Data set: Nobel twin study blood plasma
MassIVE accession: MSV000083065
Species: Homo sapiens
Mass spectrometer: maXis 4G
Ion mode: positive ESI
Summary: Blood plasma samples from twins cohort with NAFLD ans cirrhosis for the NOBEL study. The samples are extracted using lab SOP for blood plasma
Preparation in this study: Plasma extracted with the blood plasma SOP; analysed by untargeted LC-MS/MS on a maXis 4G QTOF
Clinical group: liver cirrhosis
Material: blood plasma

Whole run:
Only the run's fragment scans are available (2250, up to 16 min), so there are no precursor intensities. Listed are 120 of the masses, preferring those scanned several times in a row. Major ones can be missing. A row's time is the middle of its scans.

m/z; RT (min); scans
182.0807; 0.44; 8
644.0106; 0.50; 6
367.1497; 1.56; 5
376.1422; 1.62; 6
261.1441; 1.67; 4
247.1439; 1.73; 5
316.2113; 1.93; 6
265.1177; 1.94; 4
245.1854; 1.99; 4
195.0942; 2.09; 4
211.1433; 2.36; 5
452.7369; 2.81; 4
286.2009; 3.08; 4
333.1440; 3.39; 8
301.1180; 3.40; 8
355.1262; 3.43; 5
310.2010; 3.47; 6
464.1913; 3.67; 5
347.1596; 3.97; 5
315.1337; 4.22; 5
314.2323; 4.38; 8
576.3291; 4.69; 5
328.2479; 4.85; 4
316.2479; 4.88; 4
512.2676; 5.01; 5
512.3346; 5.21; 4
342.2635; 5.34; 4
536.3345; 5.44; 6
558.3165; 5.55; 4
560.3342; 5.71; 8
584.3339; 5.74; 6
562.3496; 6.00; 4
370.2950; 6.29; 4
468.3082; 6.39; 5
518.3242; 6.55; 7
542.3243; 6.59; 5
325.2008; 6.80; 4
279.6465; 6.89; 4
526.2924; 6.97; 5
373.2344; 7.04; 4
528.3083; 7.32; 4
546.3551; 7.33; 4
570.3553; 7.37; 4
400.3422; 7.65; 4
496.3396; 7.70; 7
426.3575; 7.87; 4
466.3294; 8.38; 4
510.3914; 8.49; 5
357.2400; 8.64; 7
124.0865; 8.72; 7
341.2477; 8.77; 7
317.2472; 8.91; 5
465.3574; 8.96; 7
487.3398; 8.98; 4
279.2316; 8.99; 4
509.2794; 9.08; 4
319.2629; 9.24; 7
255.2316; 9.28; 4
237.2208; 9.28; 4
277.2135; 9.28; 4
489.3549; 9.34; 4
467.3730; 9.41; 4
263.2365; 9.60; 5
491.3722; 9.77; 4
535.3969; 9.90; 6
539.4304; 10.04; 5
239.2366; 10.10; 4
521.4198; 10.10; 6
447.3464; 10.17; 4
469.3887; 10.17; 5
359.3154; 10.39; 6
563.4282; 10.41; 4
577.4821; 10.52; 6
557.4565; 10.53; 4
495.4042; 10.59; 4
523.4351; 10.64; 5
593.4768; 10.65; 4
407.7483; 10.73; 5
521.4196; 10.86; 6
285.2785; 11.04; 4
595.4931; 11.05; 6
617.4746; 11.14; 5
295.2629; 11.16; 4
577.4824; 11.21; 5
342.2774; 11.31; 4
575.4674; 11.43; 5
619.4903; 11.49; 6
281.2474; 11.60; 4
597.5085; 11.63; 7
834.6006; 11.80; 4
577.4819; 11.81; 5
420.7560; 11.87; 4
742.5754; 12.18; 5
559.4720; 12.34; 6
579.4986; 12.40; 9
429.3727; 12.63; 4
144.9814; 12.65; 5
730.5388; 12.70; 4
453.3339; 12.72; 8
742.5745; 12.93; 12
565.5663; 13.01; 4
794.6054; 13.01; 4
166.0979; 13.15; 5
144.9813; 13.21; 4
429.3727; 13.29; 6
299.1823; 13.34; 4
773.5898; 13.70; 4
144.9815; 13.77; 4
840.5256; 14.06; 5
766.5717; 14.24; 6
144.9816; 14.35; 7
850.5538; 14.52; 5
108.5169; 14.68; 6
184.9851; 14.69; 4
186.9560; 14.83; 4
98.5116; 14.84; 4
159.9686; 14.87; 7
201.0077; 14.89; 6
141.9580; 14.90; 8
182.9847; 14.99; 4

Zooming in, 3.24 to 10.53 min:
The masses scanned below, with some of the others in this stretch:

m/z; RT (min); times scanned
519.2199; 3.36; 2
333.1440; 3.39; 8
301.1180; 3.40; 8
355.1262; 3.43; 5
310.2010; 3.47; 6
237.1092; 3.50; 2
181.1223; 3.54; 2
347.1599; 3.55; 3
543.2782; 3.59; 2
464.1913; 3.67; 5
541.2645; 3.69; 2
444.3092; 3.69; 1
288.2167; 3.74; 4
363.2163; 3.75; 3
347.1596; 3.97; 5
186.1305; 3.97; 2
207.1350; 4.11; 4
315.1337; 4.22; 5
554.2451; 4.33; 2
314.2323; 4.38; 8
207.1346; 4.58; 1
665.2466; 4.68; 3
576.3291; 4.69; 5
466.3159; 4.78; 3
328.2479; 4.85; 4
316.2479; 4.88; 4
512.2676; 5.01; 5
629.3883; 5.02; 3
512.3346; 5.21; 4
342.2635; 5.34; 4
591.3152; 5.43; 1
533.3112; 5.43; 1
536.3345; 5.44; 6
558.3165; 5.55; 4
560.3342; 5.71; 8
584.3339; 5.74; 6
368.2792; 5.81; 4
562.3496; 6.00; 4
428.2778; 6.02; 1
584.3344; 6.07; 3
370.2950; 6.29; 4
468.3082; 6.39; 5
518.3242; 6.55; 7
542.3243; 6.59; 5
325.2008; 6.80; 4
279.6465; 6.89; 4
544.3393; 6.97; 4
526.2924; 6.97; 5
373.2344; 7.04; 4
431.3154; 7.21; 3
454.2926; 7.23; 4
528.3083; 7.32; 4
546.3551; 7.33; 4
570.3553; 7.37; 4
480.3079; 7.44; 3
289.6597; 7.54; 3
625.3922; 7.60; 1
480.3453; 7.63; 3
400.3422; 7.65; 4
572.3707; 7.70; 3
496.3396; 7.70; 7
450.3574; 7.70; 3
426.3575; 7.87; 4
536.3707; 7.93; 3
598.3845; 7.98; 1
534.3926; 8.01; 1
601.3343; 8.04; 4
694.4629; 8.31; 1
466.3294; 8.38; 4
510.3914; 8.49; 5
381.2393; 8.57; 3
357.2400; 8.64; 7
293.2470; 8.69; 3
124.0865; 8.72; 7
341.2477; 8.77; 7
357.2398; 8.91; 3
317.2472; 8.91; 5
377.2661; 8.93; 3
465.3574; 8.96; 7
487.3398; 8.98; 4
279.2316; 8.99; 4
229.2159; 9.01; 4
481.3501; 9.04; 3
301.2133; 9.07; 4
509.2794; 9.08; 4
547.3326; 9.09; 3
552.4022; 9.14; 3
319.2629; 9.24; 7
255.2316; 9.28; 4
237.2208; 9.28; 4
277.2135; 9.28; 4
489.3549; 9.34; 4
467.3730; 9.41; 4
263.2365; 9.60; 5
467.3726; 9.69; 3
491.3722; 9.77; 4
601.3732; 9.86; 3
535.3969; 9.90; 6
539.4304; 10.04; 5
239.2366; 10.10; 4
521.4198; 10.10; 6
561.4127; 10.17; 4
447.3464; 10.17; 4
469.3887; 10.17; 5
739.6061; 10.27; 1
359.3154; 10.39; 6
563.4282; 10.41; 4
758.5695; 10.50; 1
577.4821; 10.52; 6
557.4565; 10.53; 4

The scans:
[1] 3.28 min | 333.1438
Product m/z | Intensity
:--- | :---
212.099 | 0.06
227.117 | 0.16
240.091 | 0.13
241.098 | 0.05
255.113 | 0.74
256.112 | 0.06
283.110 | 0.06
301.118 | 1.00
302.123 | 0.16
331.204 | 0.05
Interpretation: Ion C17H21N2O5+, likely [M+H]+ of C17H20N2O5; structure open. A better scan would help confirm this. Confidence 0.73.
Peak formulas, by exact mass: 227.117 C14H15N2O+; 301.118 C16H17N2O4+

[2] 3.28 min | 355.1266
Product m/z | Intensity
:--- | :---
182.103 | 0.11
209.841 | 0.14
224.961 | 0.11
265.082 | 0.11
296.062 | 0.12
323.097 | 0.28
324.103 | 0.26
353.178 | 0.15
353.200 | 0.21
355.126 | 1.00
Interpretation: Appears at about the same time as scan 1, and together they fit one molecule, C17H20N2O5, as [M+H]+ there and [M+Na]+ here. So this ion is probably C17H20N2NaO5+.

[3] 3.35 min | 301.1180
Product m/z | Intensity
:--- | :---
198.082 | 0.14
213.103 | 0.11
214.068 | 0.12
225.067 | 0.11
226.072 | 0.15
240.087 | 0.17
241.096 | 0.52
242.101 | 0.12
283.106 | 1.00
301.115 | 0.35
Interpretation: Ion C16H17N2O4+, likely [M+H]+ of C16H16N2O4; structure open. Confidence 0.79.
Peak formulas, by exact mass: 226.072 C13H10N2O2+•; 241.096 C14H13N2O2+; 283.106 C16H15N2O3+; 301.115 precursor

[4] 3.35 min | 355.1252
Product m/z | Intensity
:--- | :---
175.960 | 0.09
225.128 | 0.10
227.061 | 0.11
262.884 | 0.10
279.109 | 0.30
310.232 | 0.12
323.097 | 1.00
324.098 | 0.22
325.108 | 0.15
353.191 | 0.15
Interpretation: Appears at about the same time as scan 1, and the two masses fit one molecule, C17H20N2O5, as [M+H]+ there and [M+Na]+ here. So this ion is probably C17H20N2NaO5+.

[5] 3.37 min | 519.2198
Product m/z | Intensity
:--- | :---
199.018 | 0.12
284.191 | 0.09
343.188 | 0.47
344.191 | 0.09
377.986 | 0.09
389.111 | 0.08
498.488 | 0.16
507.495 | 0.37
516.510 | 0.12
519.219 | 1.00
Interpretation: Best ion formula, uncertain: C25H36NaO10+. A better scan would help confirm this.

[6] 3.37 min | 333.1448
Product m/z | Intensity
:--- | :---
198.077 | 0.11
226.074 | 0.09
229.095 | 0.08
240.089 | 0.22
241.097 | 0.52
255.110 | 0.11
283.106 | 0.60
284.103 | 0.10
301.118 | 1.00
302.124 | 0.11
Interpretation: Ion C17H21N2O5+, likely [M+H]+ of C17H20N2O5; structure open.

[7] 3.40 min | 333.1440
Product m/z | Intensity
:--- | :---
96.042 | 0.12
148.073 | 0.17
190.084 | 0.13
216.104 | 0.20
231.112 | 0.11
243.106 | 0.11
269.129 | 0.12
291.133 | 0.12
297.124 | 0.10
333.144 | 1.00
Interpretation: Ion formula C17H21N2O5+; adduct and structure open. A better scan would help confirm this.

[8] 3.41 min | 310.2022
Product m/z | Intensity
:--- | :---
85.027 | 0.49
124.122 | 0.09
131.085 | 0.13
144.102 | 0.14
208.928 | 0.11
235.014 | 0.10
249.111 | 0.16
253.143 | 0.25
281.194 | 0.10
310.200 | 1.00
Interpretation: Ion formula C17H28NO4+; adduct and structure open. A better scan would help confirm this.

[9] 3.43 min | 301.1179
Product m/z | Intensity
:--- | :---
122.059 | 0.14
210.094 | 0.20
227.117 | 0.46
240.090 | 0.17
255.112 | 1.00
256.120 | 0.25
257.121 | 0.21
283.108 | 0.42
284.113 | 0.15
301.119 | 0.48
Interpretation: Ion C16H17N2O4+, likely [M+H]+ of C16H16N2O4; structure open. Confidence 0.78.
Peak formulas, by exact mass: 122.059 C7H8NO+; 227.117 C14H15N2O+; 255.112 C15H15N2O2+; 256.120 C15H16N2O2+•; 283.108 C16H15N2O3+; 301.119 precursor

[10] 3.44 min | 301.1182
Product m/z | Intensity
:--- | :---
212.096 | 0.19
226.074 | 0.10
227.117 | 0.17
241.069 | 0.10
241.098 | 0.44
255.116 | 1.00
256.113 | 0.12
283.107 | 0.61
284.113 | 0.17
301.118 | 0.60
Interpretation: Ion formula C16H17N2O4+; adduct and structure open.

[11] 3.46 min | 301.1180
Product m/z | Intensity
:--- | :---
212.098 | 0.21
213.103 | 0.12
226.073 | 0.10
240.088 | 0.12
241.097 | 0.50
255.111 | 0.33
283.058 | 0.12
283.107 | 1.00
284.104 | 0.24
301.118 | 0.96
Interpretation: Ion C16H17N2O4+, likely [M+H]+ of C16H16N2O4; structure open. Confidence 0.86.
Peak formulas, by exact mass: 226.073 C13H10N2O2+•; 240.088 C14H12N2O2+•; 241.097 C14H13N2O2+; 255.111 C15H15N2O2+; 283.107 C16H15N2O3+; 301.118 precursor

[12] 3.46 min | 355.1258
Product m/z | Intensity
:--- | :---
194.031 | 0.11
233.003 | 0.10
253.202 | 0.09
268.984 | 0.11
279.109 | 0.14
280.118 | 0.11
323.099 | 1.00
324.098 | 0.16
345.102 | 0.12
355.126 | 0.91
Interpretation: Appears at about the same time as scan 1, and the two masses fit one molecule, C17H20N2O5, as [M+H]+ there and [M+Na]+ here. The ion is then C17H20N2NaO5+.
Peak formulas, by exact mass: 194.031 C8H6N2O4+•; 279.109 C15H16N2NaO2+; 280.118 C17H16N2O2+•; 323.099 C16H16N2NaO4+; 355.126 precursor

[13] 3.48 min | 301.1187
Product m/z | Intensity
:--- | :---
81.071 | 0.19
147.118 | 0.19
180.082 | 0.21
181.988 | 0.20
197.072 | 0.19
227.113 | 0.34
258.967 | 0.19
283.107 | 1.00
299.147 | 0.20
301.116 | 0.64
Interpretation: Ion formula C16H17N2O4+; adduct and structure open. A better scan would help confirm this.

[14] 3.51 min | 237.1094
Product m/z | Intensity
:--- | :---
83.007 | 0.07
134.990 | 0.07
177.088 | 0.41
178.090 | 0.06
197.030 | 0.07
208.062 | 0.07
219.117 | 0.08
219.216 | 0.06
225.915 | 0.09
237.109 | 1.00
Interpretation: Best ion formula, uncertain: C11H18NaO4+.

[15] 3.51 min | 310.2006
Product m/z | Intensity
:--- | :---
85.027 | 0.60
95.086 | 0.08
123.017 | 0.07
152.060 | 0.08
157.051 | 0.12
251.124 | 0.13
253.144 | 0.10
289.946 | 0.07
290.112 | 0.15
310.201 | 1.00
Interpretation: Ion C17H28NO4+, likely [M+H]+ of C17H27NO4; structure open. Confidence 0.77.
Peak formulas, by exact mass: 85.027 C4H5O2+; 95.086 C7H11+; 157.051 C10H7NO+•; 310.201 precursor

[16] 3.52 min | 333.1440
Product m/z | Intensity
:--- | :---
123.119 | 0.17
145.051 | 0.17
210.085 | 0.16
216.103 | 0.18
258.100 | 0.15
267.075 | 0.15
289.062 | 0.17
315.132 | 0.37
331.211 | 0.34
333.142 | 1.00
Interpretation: Ion formula C17H21N2O5+; adduct and structure open. A better scan would help confirm this.

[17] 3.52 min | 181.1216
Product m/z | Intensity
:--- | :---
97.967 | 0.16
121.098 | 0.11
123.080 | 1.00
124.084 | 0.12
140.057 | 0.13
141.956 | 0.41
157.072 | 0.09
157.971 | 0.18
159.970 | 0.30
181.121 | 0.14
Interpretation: Best ion formula, uncertain: C11H17O2+. A better scan would help confirm this.

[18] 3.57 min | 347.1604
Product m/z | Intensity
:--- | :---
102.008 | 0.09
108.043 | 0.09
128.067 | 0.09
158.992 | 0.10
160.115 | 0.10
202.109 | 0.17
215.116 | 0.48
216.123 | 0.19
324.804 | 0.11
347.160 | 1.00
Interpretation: Best ion formula, uncertain: C18H23N2O5+. A better scan would help confirm this.

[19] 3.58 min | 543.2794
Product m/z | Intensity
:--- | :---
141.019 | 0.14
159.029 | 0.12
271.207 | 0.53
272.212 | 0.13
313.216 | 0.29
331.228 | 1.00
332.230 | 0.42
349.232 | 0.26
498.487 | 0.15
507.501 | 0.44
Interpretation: Ion formula C27H43O11+; adduct and structure open. A better scan would help confirm this.

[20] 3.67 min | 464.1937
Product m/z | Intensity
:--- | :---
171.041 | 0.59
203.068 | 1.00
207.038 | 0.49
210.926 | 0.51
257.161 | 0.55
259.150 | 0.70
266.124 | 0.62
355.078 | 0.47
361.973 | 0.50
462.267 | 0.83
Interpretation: Unknown.

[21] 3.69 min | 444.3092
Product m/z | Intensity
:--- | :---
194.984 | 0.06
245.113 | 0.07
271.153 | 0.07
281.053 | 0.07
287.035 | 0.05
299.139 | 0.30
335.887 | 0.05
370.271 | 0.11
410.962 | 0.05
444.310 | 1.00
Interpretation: Unassigned.

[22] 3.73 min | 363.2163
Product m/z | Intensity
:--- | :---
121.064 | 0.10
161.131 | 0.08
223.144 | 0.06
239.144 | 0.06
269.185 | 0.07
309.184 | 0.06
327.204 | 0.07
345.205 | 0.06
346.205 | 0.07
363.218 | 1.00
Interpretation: Losses from the precursor: H2O to 345.205, 3 H2O to 309.184. By mass alone: 161.131 C12H17+, 121.064 C8H9O+.

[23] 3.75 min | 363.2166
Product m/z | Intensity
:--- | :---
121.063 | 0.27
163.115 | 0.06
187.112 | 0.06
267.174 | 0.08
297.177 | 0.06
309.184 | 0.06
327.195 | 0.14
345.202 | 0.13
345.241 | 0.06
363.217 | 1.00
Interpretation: Losses from the precursor: 2 H2O to 327.195, 3 H2O to 309.184.

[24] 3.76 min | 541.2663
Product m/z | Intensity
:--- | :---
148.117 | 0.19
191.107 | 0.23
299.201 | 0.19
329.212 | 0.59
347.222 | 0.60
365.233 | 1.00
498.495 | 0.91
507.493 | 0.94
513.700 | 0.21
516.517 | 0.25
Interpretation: Best ion formula, uncertain: C27H41O11+. A better scan would help confirm this. Some main peaks are unassigned, so the spectrum may be mixed.

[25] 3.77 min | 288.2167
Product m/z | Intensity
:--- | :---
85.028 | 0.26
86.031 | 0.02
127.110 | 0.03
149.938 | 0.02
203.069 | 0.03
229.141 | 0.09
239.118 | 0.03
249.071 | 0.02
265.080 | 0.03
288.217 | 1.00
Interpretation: By mass alone: 85.028 C4H5O2+.

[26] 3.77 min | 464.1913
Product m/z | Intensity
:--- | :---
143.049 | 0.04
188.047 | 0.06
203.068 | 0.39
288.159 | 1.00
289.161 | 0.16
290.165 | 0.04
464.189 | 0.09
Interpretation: Best ion formula, uncertain: C23H30NO9+. A better scan would help confirm this. Confidence 0.85.
Peak formulas, by exact mass: 143.049 C10H7O+; 203.068 C12H11O3+; 288.159 C17H22NO3+; 464.189 precursor

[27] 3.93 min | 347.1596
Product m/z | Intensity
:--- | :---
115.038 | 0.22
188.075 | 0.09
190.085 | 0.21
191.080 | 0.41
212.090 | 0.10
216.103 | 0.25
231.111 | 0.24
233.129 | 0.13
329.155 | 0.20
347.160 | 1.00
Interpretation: Ion C18H23N2O5+, likely [M+H]+ of C18H22N2O5; structure open. Confidence 0.80.
Peak formulas, by exact mass: 115.038 C5H7O3+; 190.085 C11H12NO2+; 191.080 C10H11N2O2+; 212.090 C10H14NO4+; 347.160 precursor

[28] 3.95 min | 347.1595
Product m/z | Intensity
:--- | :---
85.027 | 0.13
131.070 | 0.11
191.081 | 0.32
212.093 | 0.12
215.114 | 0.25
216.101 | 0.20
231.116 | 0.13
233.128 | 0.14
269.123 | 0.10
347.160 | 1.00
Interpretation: Best ion formula, uncertain: C18H23N2O5+. A better scan would help confirm this.

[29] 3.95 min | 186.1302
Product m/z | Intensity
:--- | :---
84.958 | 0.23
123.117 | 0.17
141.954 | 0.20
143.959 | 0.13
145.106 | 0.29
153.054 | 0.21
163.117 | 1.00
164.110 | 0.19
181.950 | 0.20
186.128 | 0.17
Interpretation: Unassigned.

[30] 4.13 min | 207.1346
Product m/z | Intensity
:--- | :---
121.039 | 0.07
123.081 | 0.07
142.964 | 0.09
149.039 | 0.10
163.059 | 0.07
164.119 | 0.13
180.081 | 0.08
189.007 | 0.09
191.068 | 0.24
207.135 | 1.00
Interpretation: Best ion formula, uncertain: C11H20NaO2+. Another ion of the same compound would help confirm this.

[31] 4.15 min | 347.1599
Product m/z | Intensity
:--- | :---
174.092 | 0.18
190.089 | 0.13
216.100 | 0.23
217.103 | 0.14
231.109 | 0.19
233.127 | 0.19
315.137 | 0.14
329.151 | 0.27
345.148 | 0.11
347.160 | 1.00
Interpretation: Ion formula C18H23N2O5+; adduct and structure open. A better scan would help confirm this.

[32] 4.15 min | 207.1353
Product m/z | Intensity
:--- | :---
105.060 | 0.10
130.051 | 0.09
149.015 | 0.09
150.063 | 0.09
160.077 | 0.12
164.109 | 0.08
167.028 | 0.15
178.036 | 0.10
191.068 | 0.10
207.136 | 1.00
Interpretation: Best ion formula, uncertain: C11H20NaO2+. Another ion of the same compound would help confirm this.

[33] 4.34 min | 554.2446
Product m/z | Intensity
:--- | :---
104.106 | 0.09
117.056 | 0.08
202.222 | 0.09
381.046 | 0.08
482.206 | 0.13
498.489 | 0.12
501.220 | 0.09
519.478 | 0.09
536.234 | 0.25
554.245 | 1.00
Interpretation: By mass alone: 104.106 C5H14NO+.

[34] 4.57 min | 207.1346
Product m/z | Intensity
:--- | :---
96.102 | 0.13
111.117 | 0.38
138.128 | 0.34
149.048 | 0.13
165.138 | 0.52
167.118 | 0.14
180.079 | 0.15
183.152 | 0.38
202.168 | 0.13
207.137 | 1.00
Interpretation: By mass alone: 167.118 C9H15N2O+, 165.138 C10H17N2+, 138.128 C9H16N+, 111.117 C8H15+.

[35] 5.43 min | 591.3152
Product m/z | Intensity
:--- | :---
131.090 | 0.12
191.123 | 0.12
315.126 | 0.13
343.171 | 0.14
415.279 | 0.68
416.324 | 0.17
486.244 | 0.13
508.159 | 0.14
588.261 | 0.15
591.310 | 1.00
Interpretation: Ion formula C30H48NaO10+; adduct and structure open. A better scan would help confirm this.

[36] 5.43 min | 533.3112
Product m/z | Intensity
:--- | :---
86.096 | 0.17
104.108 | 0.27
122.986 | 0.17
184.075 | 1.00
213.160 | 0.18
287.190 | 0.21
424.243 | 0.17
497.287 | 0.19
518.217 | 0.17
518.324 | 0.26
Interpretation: Losses from the precursor: 2 H2O to 497.287. By mass alone: 86.096 C5H12N+.

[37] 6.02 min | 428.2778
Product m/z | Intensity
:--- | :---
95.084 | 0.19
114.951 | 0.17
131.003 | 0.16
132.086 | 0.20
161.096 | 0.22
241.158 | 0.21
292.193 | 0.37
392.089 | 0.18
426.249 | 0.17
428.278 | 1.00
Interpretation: Best ion formula, uncertain: C26H38NO4+. A better scan would help confirm this. Some main peaks are unassigned, so the spectrum may be mixed.

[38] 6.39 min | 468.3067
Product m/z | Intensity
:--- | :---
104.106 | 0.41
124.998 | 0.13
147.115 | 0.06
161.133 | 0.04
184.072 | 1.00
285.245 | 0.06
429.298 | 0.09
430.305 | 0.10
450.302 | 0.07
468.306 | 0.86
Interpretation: Level 3: LPC 14:0 | C22H46NO7P | [M+H]+.
Peak formulas, by exact mass: 104.106 C5H14NO+; 147.115 C11H15+; 184.072 C5H15NO4P+; 468.306 precursor

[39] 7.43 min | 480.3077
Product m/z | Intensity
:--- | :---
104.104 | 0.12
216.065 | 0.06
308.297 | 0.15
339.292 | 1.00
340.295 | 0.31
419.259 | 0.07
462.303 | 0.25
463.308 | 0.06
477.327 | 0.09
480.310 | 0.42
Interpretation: Ion formula C23H47NO7P+; adduct and structure open. A better scan would help confirm this.

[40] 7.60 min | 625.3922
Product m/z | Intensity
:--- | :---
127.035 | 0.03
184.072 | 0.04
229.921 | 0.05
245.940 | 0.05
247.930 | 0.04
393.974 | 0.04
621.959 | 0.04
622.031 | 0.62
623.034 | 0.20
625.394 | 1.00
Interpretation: Best ion formula, uncertain: C34H57O10+. The call may need more than this one scan.

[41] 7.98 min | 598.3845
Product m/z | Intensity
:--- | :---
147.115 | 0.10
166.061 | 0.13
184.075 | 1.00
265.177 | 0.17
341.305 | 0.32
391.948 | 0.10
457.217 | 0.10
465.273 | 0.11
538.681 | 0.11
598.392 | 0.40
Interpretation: A weak lead: LPC 24:5, C32H56NO7P, [M+H]+. Confidence 0.58.
Peak formulas, by exact mass: 166.061 C9H10O3+•; 184.075 C12H10NO+; 341.305 C24H39N+•; 465.273 C26H42O5P+

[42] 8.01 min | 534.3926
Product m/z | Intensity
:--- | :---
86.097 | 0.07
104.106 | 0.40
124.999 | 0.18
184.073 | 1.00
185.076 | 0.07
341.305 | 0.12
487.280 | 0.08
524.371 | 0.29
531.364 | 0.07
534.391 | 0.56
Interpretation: A weak lead: LPC O-20:2, C28H56NO6P, [M+H]+. Confidence 0.59.
Peak formulas, by exact mass: 86.097 C5H12N+; 104.106 C5H14NO+; 124.999 C2H6O4P+; 184.073 C5H15NO4P+; 534.391 precursor

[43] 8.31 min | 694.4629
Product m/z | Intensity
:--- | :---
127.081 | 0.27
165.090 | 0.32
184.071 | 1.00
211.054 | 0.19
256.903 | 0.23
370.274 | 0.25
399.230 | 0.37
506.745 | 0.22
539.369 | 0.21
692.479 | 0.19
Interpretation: No confident match or formula.

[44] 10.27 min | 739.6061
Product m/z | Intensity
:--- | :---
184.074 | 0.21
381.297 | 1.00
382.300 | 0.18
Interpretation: Best ion formula, uncertain: C42H84NaO8+. Another ion of the same compound would help confirm this. Confidence 0.53.
Peak formulas, by exact mass: 381.297 C23H41O4+

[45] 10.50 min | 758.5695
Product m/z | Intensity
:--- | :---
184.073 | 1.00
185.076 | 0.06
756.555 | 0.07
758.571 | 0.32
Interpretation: A weak lead: PC 34:2, C42H80NO8P, [M+H]+. Confidence 0.54.
Peak formulas, by exact mass: 184.073 C5H15NO4P+; 758.571 precursor

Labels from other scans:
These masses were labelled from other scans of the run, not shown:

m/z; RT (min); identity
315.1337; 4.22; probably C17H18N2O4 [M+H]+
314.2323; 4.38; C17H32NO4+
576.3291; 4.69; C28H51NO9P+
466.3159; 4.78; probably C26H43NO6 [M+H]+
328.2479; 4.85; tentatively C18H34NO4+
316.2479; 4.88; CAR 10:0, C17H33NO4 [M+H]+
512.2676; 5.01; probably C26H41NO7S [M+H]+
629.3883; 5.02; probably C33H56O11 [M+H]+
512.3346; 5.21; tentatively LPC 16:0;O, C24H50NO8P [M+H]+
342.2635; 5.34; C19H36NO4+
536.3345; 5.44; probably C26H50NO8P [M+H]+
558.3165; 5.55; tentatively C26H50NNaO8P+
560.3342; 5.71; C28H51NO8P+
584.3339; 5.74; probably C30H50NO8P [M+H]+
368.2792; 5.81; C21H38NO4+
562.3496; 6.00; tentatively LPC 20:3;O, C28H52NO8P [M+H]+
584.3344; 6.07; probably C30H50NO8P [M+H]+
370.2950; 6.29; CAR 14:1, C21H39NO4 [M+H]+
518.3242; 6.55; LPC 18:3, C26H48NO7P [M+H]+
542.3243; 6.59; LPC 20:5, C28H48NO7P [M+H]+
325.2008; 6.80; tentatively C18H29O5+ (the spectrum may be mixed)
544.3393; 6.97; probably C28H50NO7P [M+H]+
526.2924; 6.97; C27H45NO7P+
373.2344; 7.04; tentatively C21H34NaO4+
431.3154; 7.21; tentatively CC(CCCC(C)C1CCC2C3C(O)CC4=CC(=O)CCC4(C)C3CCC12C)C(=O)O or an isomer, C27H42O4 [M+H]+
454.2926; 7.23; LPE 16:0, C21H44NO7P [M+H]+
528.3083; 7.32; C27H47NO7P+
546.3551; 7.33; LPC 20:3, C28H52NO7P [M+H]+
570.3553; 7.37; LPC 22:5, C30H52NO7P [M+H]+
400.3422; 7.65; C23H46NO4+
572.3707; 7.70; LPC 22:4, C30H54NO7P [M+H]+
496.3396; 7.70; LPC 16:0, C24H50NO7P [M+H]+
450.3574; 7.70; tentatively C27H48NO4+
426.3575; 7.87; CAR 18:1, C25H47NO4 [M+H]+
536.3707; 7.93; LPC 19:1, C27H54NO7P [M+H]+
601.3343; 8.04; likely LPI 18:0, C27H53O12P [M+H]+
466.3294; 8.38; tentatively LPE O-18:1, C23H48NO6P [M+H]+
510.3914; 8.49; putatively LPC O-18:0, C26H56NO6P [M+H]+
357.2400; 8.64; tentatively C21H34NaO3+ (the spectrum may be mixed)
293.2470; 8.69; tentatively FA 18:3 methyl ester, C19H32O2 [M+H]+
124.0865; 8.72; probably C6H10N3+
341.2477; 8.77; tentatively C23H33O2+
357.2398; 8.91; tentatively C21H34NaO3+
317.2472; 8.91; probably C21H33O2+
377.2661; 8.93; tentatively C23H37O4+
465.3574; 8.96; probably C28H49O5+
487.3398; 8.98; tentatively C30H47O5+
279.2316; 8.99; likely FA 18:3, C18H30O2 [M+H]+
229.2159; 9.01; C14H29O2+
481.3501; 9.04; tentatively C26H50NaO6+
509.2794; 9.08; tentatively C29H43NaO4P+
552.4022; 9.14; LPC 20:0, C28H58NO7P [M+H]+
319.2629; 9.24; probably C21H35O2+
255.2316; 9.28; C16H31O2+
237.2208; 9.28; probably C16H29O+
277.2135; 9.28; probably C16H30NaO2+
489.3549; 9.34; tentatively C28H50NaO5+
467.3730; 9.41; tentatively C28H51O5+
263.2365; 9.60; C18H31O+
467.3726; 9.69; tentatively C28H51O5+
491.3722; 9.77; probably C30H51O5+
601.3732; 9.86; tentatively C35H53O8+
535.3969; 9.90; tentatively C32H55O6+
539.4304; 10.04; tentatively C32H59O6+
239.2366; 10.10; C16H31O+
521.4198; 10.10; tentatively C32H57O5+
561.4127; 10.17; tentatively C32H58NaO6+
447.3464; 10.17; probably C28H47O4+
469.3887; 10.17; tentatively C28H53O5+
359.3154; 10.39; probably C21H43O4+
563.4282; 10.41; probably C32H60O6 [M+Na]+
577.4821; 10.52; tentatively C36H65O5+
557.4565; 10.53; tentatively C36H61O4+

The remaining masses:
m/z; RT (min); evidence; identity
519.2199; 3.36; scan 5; tentatively C25H36NaO10+
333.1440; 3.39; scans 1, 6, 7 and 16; probably C17H20N2O5 [M+H]+
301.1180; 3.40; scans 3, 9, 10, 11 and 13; probably C16H16N2O4 [M+H]+
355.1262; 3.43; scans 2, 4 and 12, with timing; probably [M+Na]+ of the molecule that gives 333.1440 (C17H20N2O5)
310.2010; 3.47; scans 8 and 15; probably C17H27NO4 [M+H]+
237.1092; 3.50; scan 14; tentatively C11H18NaO4+
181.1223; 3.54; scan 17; tentatively C11H17O2+
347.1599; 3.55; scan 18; tentatively C18H23N2O5+
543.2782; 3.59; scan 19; probably C27H43O11+
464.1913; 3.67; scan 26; tentatively C23H30NO9+
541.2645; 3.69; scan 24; tentatively C27H41O11+ (the spectrum may be mixed)
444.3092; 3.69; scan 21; unlabelled
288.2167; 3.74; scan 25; unlabelled
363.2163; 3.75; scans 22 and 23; unlabelled
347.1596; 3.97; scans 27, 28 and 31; probably C18H22N2O5 [M+H]+
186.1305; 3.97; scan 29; unlabelled
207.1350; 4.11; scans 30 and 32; tentatively C11H20NaO2+
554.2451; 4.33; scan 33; unlabelled
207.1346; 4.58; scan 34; unlabelled
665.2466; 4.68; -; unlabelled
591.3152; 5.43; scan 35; probably C30H48NaO10+
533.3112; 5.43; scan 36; unlabelled
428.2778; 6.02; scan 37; tentatively C26H38NO4+ (the spectrum may be mixed)
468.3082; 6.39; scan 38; LPC 14:0, C22H46NO7P [M+H]+
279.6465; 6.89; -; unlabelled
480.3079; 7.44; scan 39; probably C23H47NO7P+
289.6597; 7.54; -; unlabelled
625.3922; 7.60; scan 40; tentatively C34H57O10+
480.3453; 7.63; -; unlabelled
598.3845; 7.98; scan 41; tentatively LPC 24:5, C32H56NO7P [M+H]+
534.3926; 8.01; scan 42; tentatively LPC O-20:2, C28H56NO6P [M+H]+
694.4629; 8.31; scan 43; unlabelled
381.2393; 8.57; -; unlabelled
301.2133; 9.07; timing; probably [M+Na]+ of the molecule that gives 279.2316 (likely FA 18:3)
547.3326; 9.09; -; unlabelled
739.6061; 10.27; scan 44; tentatively C42H84NaO8+
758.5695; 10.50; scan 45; tentatively PC 34:2, C42H80NO8P [M+H]+

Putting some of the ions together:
- At 3.39 min, 2 masses probably come from one molecule, C17H20N2O5: 333.1440 [M+H]+ and 355.1262 [M+Na]+.
- At 8.99 min, 2 masses probably come from one molecule, likely FA 18:3 (C18H30O2): 279.2316 [M+H]+ and 301.2133 [M+Na]+.